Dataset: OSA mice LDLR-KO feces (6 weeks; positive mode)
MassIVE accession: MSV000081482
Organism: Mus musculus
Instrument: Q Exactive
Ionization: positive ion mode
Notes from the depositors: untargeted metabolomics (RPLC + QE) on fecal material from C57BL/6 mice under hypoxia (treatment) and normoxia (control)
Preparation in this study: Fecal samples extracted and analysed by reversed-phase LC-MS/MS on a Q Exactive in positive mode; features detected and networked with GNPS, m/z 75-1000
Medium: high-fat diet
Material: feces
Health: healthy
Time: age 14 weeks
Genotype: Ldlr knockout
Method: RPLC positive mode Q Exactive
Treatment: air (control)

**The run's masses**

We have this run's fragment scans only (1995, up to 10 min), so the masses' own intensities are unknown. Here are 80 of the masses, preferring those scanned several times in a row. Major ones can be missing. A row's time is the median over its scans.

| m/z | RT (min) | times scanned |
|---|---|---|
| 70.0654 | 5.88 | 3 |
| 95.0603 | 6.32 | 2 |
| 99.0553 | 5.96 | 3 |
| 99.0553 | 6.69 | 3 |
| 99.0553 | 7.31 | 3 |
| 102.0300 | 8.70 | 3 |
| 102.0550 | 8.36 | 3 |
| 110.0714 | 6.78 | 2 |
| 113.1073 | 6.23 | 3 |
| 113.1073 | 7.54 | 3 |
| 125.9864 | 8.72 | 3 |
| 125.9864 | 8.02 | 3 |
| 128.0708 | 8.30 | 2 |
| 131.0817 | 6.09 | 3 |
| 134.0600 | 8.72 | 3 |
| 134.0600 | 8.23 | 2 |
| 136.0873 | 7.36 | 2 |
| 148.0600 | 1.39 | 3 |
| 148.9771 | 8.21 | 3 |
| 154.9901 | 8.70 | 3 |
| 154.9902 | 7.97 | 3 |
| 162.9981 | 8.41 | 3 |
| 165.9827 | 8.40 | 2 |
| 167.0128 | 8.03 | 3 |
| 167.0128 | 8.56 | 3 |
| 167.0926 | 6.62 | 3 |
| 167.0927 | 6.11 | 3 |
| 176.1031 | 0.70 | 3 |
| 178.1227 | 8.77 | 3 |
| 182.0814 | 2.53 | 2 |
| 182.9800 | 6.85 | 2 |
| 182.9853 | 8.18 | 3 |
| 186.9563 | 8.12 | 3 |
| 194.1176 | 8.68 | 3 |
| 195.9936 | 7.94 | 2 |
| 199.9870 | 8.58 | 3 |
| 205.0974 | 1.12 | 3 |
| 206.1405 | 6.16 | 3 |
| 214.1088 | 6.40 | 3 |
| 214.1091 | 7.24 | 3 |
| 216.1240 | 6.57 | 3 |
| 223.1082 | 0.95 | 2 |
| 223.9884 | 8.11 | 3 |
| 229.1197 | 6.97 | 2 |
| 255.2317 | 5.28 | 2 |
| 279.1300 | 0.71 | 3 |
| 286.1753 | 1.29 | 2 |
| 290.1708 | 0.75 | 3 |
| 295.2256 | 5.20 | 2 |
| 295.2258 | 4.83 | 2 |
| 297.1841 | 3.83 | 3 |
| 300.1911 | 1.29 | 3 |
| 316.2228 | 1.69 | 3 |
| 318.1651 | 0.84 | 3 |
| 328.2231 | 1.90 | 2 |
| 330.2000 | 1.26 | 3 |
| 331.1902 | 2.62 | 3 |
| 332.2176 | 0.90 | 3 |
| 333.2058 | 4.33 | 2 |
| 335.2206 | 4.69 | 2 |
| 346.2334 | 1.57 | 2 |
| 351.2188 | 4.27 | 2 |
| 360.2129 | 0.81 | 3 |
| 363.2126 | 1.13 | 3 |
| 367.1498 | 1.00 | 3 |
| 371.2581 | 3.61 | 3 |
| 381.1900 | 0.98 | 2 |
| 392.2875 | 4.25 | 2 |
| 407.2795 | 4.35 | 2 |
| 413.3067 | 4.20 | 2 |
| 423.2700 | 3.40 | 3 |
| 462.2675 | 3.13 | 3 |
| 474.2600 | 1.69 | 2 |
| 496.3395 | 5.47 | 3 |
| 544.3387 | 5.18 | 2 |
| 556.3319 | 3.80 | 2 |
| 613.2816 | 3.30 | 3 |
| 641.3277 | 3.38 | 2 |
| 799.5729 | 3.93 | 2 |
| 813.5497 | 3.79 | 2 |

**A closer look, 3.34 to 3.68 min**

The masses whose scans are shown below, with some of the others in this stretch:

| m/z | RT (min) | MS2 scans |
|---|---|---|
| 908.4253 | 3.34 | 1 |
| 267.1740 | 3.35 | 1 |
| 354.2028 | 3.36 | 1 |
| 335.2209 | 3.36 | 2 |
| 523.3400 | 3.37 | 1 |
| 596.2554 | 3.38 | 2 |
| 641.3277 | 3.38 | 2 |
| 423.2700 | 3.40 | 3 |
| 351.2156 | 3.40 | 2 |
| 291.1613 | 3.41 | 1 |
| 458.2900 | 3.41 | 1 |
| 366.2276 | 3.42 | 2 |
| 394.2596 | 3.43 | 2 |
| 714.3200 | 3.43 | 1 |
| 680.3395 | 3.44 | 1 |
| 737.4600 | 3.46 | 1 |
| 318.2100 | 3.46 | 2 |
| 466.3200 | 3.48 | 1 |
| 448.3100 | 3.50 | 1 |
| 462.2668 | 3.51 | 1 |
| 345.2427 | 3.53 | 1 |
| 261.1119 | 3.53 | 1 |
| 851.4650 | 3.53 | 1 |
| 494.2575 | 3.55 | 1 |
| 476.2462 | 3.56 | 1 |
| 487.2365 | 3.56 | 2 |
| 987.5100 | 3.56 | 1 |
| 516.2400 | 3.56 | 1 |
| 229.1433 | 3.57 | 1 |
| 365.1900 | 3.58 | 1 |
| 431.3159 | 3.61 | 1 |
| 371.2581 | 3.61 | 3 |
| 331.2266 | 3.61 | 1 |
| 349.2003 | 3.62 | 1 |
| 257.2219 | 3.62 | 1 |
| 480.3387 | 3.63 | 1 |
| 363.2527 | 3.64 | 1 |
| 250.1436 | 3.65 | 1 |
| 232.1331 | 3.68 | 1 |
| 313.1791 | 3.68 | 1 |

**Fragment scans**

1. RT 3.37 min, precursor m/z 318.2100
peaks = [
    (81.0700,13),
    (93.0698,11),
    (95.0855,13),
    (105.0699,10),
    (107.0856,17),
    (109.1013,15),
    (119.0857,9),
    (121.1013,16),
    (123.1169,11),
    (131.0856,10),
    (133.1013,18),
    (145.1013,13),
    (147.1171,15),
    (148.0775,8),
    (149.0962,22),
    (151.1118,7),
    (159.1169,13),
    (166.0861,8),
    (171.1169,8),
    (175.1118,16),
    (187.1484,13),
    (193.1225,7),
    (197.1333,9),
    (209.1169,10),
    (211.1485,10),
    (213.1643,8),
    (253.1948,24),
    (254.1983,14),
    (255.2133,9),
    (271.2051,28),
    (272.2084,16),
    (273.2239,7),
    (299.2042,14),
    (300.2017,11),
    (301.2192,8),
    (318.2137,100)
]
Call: By mass alone: 123.1169 C9H15+, 109.1013 C8H13+, 107.0856 C8H11+, 105.0699 C8H9+, 95.0855 C7H11+, 93.0698 C7H9+, 81.0700 C6H9+.

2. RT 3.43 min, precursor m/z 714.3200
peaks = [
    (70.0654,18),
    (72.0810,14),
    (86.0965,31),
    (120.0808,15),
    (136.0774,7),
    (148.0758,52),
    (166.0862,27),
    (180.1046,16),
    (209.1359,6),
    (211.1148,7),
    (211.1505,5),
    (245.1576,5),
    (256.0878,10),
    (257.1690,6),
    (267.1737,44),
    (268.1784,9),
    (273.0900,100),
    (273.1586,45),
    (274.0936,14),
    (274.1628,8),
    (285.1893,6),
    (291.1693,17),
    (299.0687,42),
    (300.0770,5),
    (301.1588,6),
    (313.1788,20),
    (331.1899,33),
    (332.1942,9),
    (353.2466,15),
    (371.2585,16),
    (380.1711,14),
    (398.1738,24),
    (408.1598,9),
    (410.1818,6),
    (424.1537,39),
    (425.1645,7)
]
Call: By mass alone: 120.0808 C8H10N+, 86.0965 C5H12N+, 72.0810 C4H10N+, 70.0654 C4H8N+. Possible markers: 86.0965 (leucine or isoleucine immonium), 70.0654 (proline immonium).

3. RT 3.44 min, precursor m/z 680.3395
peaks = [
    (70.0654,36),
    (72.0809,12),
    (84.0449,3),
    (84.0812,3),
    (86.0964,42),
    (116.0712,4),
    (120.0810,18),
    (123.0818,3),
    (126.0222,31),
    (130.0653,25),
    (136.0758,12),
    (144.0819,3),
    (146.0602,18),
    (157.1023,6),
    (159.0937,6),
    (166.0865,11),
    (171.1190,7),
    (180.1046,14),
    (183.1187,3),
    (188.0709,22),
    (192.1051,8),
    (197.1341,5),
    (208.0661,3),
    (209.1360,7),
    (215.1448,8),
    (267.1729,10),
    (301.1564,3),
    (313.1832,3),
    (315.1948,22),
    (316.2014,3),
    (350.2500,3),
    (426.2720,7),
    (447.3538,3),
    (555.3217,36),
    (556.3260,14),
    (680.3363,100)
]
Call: By mass alone: 157.1023 C12H13+, 144.0819 C10H10N+, 130.0653 C9H8N+, 120.0810 C8H10N+, 116.0712 C5H10NO2+, 86.0964 C5H12N+, 84.0812 C5H10N+, 84.0449 C4H6NO+, 72.0809 C4H10N+, 70.0654 C4H8N+. Possible markers: 130.0653 (indole methylene), 120.0810 (phenylalanine immonium), 86.0964 (leucine or isoleucine immonium).

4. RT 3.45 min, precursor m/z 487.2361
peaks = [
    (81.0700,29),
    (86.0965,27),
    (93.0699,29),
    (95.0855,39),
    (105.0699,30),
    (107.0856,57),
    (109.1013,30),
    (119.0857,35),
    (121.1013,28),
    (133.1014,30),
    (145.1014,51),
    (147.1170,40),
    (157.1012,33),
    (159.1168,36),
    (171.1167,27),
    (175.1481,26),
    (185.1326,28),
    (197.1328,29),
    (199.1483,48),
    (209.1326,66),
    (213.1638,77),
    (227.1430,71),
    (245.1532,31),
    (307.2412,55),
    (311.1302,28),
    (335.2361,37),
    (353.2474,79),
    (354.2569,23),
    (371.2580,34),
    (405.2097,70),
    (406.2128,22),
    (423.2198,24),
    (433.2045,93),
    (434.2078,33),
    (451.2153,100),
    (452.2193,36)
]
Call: Neutral losses: 2 H2O to 451.2153, 3 H2O to 433.2045, CH2O2 + H2O to 423.2198. By mass alone: 171.1167 C13H15+, 159.1168 C12H15+, 157.1012 C12H13+, 147.1170 C11H15+, 145.1014 C11H13+, 133.1014 C10H13+, 121.1013 C9H13+, 119.0857 C9H11+, 109.1013 C8H13+, 107.0856 C8H11+, 105.0699 C8H9+, 95.0855 C7H11+, 93.0699 C7H9+, 86.0965 C5H12N+, 81.0700 C6H9+. Possible markers: 86.0965 (leucine or isoleucine immonium).

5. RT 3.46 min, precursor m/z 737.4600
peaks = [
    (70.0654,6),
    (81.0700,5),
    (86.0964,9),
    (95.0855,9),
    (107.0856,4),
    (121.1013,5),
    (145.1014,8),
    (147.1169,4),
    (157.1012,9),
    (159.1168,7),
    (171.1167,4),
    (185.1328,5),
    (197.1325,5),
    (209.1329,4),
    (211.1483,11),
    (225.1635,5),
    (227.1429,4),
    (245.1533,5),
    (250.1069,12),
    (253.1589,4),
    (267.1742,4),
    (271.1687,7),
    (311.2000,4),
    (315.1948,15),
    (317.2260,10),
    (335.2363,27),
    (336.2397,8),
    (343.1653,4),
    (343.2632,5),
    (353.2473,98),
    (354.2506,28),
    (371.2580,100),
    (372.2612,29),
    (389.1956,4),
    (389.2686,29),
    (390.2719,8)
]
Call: By mass alone: 159.1168 C12H15+, 157.1012 C12H13+, 145.1014 C11H13+, 121.1013 C9H13+, 95.0855 C7H11+, 86.0964 C5H12N+, 70.0654 C4H8N+.

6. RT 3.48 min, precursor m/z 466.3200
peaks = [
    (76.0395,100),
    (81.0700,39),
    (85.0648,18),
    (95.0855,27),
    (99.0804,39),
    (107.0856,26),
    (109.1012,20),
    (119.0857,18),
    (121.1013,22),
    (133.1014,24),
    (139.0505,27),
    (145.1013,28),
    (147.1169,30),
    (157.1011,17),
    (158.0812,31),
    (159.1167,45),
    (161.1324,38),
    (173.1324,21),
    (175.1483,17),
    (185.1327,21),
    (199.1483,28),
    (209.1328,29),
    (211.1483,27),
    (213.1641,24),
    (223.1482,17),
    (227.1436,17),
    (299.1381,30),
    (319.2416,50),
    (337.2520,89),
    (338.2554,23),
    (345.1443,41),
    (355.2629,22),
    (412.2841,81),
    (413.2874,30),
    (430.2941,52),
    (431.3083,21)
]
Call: [M+H]+ of C26H43NO6. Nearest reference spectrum glycocholic acid, CC(CCC(=O)NCC(=O)O)C1CCC2C3C(O)CC4CC(O)CCC4(C)C3CC(O)C12C; the fit is partial, so an isomer is as likely. The isomer glycohyocholic acid (CC(CCC(=O)NCC(=O)O)C1CCC2C3C(O)C(O)C4CC(O)CCC4(C)C3CCC12C) fits about as well.
Annotated peaks:
  m/z 76.0395 C2H6NO2+
  m/z 81.0700 C6H9+
  m/z 95.0855 C7H11+
  m/z 107.0856 C8H11+
  m/z 109.1012 C8H13+
  m/z 119.0857 C9H11+
  m/z 121.1013 C9H13+
  m/z 133.1014 C10H13+
  m/z 145.1013 C11H13+
  m/z 147.1169 C11H15+
  m/z 157.1011 C12H13+
  m/z 158.0812 C7H12NO3+
  m/z 159.1167 C12H15+
  m/z 161.1324 C12H17+
  m/z 173.1324 C13H17+
  m/z 185.1327 C14H17+
  m/z 199.1483 C15H19+
  m/z 209.1328 C16H17+
  m/z 211.1483 C16H19+
  m/z 213.1641 C16H21+
  m/z 223.1482 C17H19+
  m/z 227.1436 C16H19O+
  m/z 319.2416 C24H31+
  m/z 337.2520 C24H33O+
  m/z 412.2841 C26H38NO3+
  m/z 430.2941 C26H40NO4+

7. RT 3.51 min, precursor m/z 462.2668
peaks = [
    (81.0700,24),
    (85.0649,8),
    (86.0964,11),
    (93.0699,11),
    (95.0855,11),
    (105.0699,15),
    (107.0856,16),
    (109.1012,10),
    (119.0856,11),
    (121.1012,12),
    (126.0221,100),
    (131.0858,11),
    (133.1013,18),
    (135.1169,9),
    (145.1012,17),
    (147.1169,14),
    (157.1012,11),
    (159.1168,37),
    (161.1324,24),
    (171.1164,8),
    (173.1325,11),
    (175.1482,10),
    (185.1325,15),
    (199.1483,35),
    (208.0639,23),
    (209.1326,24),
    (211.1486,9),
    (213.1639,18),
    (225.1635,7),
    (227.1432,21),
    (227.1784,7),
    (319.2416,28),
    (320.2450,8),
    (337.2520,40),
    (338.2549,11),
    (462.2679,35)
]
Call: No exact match. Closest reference: (((7a,12b)-7,12-dihydroxy-24-oxocholan-24-yl)amino)ethanesulfonic acid, CC(CCC(=O)NCCS(=O)(=O)O)C1CCC2C3C(O)CC4CCCCC4(C)C3CC(O)C12C ([M+H-2H2O]+ 464.2829), shifted by -2.0157 (-H2). Ion formula C26H40NO4S+. The formula is firmer than the structure.
Annotated peaks:
  m/z 81.0700 C6H9+
  m/z 85.0649 C5H9O+
  m/z 93.0699 C7H9+
  m/z 95.0855 C7H11+
  m/z 105.0699 C8H9+
  m/z 107.0856 C8H11+
  m/z 109.1012 C8H13+
  m/z 119.0856 C9H11+
  m/z 121.1012 C9H13+
  m/z 126.0221 C2H8NO3S+
  m/z 131.0858 C10H11+
  m/z 133.1013 C10H13+
  m/z 135.1169 C10H15+
  m/z 145.1012 C11H13+
  m/z 147.1169 C11H15+
  m/z 157.1012 C12H13+
  m/z 159.1168 C12H15+
  m/z 161.1324 C12H17+
  m/z 171.1164 C13H15+
  m/z 173.1325 C13H17+
  m/z 175.1482 C13H19+
  m/z 185.1325 C14H17+
  m/z 199.1483 C15H19+
  m/z 208.0639 C7H14NO4S+
  m/z 209.1326 C16H17+
  m/z 211.1486 C16H19+
  m/z 213.1639 C16H21+
  m/z 225.1635 C17H21+
  m/z 227.1432 C16H19O+
  m/z 227.1784 C17H23+
  m/z 319.2416 C24H31+
  m/z 337.2520 C24H33O+
  m/z 462.2679 C26H40NO4S+ precursor

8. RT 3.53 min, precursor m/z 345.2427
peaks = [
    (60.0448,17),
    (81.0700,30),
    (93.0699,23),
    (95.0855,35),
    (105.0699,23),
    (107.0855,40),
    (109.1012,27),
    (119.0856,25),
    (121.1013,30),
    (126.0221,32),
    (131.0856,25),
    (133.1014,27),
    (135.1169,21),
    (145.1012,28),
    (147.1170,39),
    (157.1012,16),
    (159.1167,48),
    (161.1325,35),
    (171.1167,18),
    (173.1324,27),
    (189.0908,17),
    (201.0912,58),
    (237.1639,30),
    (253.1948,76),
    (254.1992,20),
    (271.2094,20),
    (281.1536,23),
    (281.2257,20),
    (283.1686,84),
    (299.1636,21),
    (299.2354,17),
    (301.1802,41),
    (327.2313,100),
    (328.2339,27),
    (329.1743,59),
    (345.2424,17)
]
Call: Composition C22H33O3+; not identified further.
Annotated peaks:
  m/z 81.0700 C6H9+
  m/z 93.0699 C7H9+
  m/z 95.0855 C7H11+
  m/z 105.0699 C8H9+
  m/z 107.0855 C8H11+
  m/z 109.1012 C8H13+
  m/z 119.0856 C9H11+
  m/z 121.1013 C9H13+
  m/z 131.0856 C10H11+
  m/z 133.1014 C10H13+
  m/z 135.1169 C10H15+
  m/z 145.1012 C11H13+
  m/z 147.1170 C11H15+
  m/z 157.1012 C12H13+
  m/z 159.1167 C12H15+
  m/z 161.1325 C12H17+
  m/z 171.1167 C13H15+
  m/z 173.1324 C13H17+
  m/z 189.0908 C12H13O2+
  m/z 201.0912 C13H13O2+
  m/z 253.1948 C19H25+
  m/z 281.2257 C21H29+
  m/z 283.1686 C19H23O2+
  m/z 299.2354 C21H31O+
  m/z 301.1802 C19H25O3+
  m/z 327.2313 C22H31O2+
  m/z 345.2424 C22H33O3+ precursor

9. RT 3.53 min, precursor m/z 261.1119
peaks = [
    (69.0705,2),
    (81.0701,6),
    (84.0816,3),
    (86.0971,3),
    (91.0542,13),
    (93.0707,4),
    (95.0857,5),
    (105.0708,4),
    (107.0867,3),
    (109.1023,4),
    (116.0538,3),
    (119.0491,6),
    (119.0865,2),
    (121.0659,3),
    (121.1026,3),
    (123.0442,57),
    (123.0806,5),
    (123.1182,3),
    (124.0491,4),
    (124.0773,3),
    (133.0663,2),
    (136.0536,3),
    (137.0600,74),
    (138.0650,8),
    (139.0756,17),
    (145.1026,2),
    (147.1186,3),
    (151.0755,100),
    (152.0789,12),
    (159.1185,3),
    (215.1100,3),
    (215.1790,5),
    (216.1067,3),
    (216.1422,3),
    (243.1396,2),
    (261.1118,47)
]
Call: Composition C15H17O4+; not identified further.
Annotated peaks:
  m/z 81.0701 C6H9+
  m/z 91.0542 C7H7+
  m/z 95.0857 C7H11+
  m/z 109.1023 C8H13+
  m/z 119.0491 C8H7O+
  m/z 123.0442 C7H7O2+
  m/z 123.0806 C8H11O+
  m/z 137.0600 C8H9O2+
  m/z 139.0756 C8H11O2+
  m/z 151.0755 C9H11O2+
  m/z 261.1118 C15H17O4+ precursor

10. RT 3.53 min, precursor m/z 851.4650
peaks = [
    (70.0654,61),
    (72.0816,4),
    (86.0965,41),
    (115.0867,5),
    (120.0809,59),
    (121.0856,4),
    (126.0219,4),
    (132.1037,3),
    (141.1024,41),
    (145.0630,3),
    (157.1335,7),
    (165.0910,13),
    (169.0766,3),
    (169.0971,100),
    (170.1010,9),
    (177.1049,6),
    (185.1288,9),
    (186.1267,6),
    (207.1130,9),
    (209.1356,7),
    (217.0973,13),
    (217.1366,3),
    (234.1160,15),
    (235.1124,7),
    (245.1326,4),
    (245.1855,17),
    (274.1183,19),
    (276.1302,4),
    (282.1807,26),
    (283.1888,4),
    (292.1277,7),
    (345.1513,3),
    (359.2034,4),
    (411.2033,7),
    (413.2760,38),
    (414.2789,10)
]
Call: Composition C43H63N8O10+; not identified further.
Annotated peaks:
  m/z 70.0654 C4H8N+
  m/z 86.0965 C5H12N+
  m/z 115.0867 C5H11N2O+
  m/z 120.0809 C8H10N+
  m/z 141.1024 C7H13N2O+
  m/z 157.1335 C8H17N2O+
  m/z 165.0910 C10H13O2+
  m/z 169.0971 C8H13N2O2+
  m/z 185.1288 C9H17N2O2+
  m/z 186.1267 C13H16N+
  m/z 207.1130 C11H15N2O2+
  m/z 217.0973 C12H13N2O2+
  m/z 234.1160 C16H14N2+•
  m/z 235.1124 C17H15O+
  m/z 245.1855 C12H25N2O3+
  m/z 274.1183 C14H16N3O3+
  m/z 282.1807 C14H24N3O3+

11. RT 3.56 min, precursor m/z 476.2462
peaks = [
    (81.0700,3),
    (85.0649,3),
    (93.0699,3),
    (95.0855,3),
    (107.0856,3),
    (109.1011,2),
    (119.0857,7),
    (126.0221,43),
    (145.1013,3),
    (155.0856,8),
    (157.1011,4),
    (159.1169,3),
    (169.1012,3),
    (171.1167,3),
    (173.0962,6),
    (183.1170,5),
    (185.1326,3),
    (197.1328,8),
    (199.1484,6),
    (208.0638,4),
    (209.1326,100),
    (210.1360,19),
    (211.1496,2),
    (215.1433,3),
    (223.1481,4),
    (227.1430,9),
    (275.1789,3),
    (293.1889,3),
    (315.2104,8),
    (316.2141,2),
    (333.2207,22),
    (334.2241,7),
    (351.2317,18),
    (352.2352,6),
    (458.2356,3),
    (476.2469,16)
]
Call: Composition C26H38NO5S+; not identified further.
Annotated peaks:
  m/z 119.0857 C9H11+
  m/z 126.0221 C2H8NO3S+
  m/z 155.0856 C12H11+
  m/z 173.0962 C12H13O+
  m/z 183.1170 C14H15+
  m/z 197.1328 C15H17+
  m/z 199.1484 C15H19+
  m/z 208.0638 C7H14NO4S+
  m/z 209.1326 C16H17+
  m/z 227.1430 C16H19O+
  m/z 315.2104 C24H27+
  m/z 333.2207 C24H29O+
  m/z 351.2317 C24H31O2+
  m/z 476.2469 C26H38NO5S+ precursor

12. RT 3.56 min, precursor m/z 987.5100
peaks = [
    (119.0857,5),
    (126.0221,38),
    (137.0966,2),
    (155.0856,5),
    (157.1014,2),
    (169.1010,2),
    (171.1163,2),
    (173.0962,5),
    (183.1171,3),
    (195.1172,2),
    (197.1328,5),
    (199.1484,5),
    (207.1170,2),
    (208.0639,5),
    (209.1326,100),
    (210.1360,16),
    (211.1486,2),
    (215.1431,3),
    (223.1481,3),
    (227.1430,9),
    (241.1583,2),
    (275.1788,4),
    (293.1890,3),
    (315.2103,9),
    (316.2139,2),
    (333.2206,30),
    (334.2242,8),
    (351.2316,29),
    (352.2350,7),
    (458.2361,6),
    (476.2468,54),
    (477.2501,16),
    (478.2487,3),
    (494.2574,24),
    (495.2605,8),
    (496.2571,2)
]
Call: By mass alone: 155.0856 C12H11+, 119.0857 C9H11+.

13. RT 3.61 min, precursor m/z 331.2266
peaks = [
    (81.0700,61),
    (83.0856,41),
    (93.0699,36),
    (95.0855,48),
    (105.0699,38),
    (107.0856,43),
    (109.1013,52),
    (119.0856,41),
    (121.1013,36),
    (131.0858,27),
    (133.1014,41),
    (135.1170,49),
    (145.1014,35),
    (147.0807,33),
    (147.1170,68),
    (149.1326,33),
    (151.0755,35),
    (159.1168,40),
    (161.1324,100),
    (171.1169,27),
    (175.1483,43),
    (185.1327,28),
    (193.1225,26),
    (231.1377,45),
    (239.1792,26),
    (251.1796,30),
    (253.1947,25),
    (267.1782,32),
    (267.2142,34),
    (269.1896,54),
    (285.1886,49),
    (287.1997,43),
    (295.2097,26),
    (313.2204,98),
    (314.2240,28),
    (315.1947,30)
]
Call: By mass alone: 171.1169 C13H15+, 161.1324 C12H17+, 159.1168 C12H15+, 149.1326 C11H17+, 147.1170 C11H15+, 145.1014 C11H13+, 135.1170 C10H15+, 133.1014 C10H13+, 131.0858 C10H11+, 121.1013 C9H13+, 119.0856 C9H11+, 109.1013 C8H13+, 107.0856 C8H11+, 105.0699 C8H9+, 95.0855 C7H11+, 93.0699 C7H9+, 83.0856 C6H11+, 81.0700 C6H9+.

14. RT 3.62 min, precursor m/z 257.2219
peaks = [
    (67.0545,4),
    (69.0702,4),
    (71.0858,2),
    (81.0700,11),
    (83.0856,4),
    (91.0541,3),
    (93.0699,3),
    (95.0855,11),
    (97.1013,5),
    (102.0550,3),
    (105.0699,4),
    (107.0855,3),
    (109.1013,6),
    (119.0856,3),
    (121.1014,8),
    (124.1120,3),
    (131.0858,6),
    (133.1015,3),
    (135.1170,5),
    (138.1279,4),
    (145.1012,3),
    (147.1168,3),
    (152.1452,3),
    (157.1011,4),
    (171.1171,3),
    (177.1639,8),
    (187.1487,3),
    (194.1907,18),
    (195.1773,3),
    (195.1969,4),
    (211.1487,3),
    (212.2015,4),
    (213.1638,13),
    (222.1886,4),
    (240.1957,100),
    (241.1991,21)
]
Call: Best ion formula, uncertain: C14H29N2O2+.
Annotated peaks:
  m/z 69.0702 C5H9+
  m/z 81.0700 C6H9+
  m/z 95.0855 C7H11+
  m/z 97.1013 C7H13+
  m/z 109.1013 C8H13+
  m/z 121.1014 C9H13+
  m/z 131.0858 C10H11+
  m/z 135.1170 C10H15+
  m/z 138.1279 C9H16N+
  m/z 177.1639 C13H21+
  m/z 194.1907 C13H24N+
  m/z 212.2015 C13H26NO+
  m/z 240.1957 C14H26NO2+
Structure candidates, most likely first:
  13-cyanotridecanoic acid, N#CCCCCCCCCCCCCC(=O)O as [M+NH4]+, p=0.17
  tetradecanediamide, NC(=O)CCCCCCCCCCCCC(N)=O as [M+H]+, p=0.15
  other, p=0.68

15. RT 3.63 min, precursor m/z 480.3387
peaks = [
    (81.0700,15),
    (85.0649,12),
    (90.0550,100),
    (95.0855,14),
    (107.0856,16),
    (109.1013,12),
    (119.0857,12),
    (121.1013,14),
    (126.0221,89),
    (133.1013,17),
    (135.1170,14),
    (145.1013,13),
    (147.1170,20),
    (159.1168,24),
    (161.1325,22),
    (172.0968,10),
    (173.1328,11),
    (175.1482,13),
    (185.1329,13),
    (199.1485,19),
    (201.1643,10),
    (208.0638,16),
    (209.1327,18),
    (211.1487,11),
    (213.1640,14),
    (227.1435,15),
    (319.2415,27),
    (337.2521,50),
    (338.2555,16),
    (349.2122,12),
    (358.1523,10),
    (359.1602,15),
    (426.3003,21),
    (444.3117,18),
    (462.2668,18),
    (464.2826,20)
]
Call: By mass alone: 173.1328 C13H17+, 161.1325 C12H17+, 159.1168 C12H15+, 147.1170 C11H15+, 145.1013 C11H13+, 135.1170 C10H15+, 133.1013 C10H13+, 121.1013 C9H13+, 119.0857 C9H11+, 109.1013 C8H13+, 107.0856 C8H11+, 95.0855 C7H11+, 90.0550 C3H8NO2+, 81.0700 C6H9+.

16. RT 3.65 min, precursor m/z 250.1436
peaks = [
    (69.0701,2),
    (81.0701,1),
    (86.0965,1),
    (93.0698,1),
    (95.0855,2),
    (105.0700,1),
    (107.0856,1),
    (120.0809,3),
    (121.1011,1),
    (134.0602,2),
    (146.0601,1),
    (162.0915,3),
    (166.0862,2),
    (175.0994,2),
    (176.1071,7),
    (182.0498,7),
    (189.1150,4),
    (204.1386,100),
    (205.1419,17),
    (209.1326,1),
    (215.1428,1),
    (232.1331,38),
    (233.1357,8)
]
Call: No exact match. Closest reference: Phenylacetic acid, O=C(O)Cc1ccccc1 ([M+H]+ 137.0597), shifted by +113.0841 (+C6H11NO). Ion C14H20NO3+, neutral C14H19NO3. The formula is firmer than the structure.
Annotated peaks:
  m/z 81.0701 C6H9+
  m/z 93.0698 C7H9+
  m/z 95.0855 C7H11+
  m/z 204.1386 C13H18NO+
  m/z 232.1331 C14H18NO2+

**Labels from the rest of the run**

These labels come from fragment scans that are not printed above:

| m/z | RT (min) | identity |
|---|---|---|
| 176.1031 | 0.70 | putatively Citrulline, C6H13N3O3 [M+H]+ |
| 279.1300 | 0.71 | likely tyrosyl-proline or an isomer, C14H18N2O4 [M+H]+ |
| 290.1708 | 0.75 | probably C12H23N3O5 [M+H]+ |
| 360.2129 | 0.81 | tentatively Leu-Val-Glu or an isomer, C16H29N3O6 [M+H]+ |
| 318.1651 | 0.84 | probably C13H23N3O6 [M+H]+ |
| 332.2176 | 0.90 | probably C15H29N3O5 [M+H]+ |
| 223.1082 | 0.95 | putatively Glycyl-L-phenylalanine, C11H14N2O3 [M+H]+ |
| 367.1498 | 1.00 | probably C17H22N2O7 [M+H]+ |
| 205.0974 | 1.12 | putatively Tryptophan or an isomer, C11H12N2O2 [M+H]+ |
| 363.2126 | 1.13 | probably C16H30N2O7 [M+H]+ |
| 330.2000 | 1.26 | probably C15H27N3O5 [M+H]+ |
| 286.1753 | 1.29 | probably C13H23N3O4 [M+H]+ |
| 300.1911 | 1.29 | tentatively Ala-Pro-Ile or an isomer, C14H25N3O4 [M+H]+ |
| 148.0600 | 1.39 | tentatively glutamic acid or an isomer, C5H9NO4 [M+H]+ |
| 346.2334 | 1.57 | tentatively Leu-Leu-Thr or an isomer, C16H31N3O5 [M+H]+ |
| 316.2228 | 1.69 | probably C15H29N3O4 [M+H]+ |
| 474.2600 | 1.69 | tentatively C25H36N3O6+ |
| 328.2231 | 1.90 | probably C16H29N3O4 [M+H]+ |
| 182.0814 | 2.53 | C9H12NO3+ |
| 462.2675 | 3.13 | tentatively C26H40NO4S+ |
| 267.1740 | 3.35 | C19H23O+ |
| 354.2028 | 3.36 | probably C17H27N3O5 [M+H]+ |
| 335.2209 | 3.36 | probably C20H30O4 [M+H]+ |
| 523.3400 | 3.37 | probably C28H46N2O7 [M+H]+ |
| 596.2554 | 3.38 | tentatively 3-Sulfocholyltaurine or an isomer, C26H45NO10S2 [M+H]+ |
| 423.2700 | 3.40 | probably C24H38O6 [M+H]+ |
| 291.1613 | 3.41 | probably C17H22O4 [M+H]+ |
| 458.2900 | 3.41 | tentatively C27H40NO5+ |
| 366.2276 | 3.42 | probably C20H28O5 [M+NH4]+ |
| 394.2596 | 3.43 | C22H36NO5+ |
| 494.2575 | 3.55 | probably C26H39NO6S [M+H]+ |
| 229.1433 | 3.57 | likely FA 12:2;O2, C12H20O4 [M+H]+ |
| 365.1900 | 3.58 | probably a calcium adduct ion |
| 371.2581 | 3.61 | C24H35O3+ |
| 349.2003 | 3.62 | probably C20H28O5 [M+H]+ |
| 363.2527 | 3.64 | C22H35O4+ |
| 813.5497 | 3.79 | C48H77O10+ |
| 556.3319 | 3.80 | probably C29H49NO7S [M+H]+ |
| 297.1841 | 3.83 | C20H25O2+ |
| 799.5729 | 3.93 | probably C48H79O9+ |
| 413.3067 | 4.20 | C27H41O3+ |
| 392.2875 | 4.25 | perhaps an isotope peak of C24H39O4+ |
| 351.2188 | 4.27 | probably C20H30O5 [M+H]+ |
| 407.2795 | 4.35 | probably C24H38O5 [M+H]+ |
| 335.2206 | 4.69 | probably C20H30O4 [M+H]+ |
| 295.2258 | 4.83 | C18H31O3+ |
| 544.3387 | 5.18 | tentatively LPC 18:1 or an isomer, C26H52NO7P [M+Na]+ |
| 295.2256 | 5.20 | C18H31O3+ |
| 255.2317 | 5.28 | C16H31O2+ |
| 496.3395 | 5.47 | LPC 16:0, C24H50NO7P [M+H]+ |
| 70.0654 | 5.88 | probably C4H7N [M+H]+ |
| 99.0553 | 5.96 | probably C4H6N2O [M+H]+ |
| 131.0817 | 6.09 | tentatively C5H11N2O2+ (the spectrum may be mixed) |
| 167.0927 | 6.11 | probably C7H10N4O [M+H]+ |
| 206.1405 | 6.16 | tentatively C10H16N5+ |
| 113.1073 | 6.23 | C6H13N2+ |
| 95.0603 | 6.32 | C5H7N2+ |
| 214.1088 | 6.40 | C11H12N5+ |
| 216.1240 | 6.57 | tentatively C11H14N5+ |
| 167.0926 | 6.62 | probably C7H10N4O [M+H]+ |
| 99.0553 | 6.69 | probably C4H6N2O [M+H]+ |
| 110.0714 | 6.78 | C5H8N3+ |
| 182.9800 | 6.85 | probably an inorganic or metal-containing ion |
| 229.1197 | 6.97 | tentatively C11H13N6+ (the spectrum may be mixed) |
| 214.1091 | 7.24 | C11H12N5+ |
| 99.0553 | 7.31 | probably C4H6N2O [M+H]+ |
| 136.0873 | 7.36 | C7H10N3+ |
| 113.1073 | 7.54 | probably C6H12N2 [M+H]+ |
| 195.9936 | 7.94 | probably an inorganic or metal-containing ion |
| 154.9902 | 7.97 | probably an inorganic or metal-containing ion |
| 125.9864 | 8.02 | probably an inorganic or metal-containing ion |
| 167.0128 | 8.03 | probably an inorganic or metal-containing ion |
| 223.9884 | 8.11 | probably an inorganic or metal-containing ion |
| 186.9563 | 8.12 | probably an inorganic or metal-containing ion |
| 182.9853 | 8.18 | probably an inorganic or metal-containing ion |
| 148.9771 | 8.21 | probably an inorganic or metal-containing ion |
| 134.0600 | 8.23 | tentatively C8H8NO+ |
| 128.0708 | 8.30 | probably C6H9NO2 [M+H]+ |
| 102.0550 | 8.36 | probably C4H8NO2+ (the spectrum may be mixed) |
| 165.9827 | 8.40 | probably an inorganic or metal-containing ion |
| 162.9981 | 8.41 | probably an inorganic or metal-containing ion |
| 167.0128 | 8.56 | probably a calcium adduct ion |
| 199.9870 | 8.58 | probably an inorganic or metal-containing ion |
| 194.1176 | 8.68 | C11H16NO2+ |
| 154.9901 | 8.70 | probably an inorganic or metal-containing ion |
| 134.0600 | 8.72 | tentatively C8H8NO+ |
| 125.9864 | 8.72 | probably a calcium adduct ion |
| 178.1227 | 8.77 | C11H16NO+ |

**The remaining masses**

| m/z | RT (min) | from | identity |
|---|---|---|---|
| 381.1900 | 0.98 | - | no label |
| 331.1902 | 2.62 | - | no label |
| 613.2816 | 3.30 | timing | probably [M+NH4]+ of the molecule that gives 596.2554 (tentatively 3-Sulfocholyltaurine or an isomer) |
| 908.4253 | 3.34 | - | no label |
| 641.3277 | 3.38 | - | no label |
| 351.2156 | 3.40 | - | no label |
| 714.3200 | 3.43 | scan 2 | no label |
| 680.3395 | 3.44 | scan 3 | no label |
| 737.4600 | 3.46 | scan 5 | no label |
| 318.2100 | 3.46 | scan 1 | no label |
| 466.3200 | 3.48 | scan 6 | tentatively glycocholic acid or an isomer, C26H43NO6 [M+H]+ |
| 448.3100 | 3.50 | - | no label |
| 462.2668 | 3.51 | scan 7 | C26H40NO4S+ |
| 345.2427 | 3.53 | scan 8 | C22H33O3+ |
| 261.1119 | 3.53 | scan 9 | C15H17O4+ |
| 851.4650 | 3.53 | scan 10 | C43H63N8O10+ |
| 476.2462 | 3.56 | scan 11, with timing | probably [M+H-H2O]+ of the molecule that gives 494.2575 (C26H39NO6S) |
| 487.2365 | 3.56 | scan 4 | no label |
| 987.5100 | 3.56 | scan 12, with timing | probably [2M+H]+ of the molecule that gives 494.2575 (C26H39NO6S) |
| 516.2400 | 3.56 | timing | probably [M+Na]+ of the molecule that gives 494.2575 (C26H39NO6S) |
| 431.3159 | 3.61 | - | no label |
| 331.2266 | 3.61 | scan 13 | no label |
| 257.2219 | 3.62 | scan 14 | tentatively C14H29N2O2+ |
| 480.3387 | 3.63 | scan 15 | no label |
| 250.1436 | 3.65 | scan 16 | probably C14H19NO3 [M+H]+ |
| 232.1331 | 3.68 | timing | probably [M+H-H2O]+ of the molecule that gives 250.1436 (C14H19NO3) |
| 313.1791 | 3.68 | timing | probably [M+H-2H2O]+ of the molecule that gives 349.2003 (C20H28O5) |
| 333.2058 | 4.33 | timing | probably [M+H-H2O]+ of the molecule that gives 351.2188 (C20H30O5) |
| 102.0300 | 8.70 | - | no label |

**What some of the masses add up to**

- At 3.38 min, 2 masses probably come from one molecule, tentatively 3-Sulfocholyltaurine or an isomer (C26H45NO10S2): 596.2554 [M+H]+ and 613.2816 [M+NH4]+.
- At 3.55 min, 4 masses probably come from one molecule, C26H39NO6S: 494.2575 [M+H]+, 516.2400 [M+Na]+, 476.2462 [M+H-H2O]+ and 987.5100 [2M+H]+.
- At 3.62 min, 2 masses probably come from one molecule, C20H28O5: 349.2003 [M+H]+ and 313.1791 [M+H-2H2O]+.
- At 3.65 min, 2 masses probably come from one molecule, C14H19NO3: 250.1436 [M+H]+ and 232.1331 [M+H-H2O]+.
- At 4.27 min, 2 masses probably come from one molecule, C20H30O5: 351.2188 [M+H]+ and 333.2058 [M+H-H2O]+.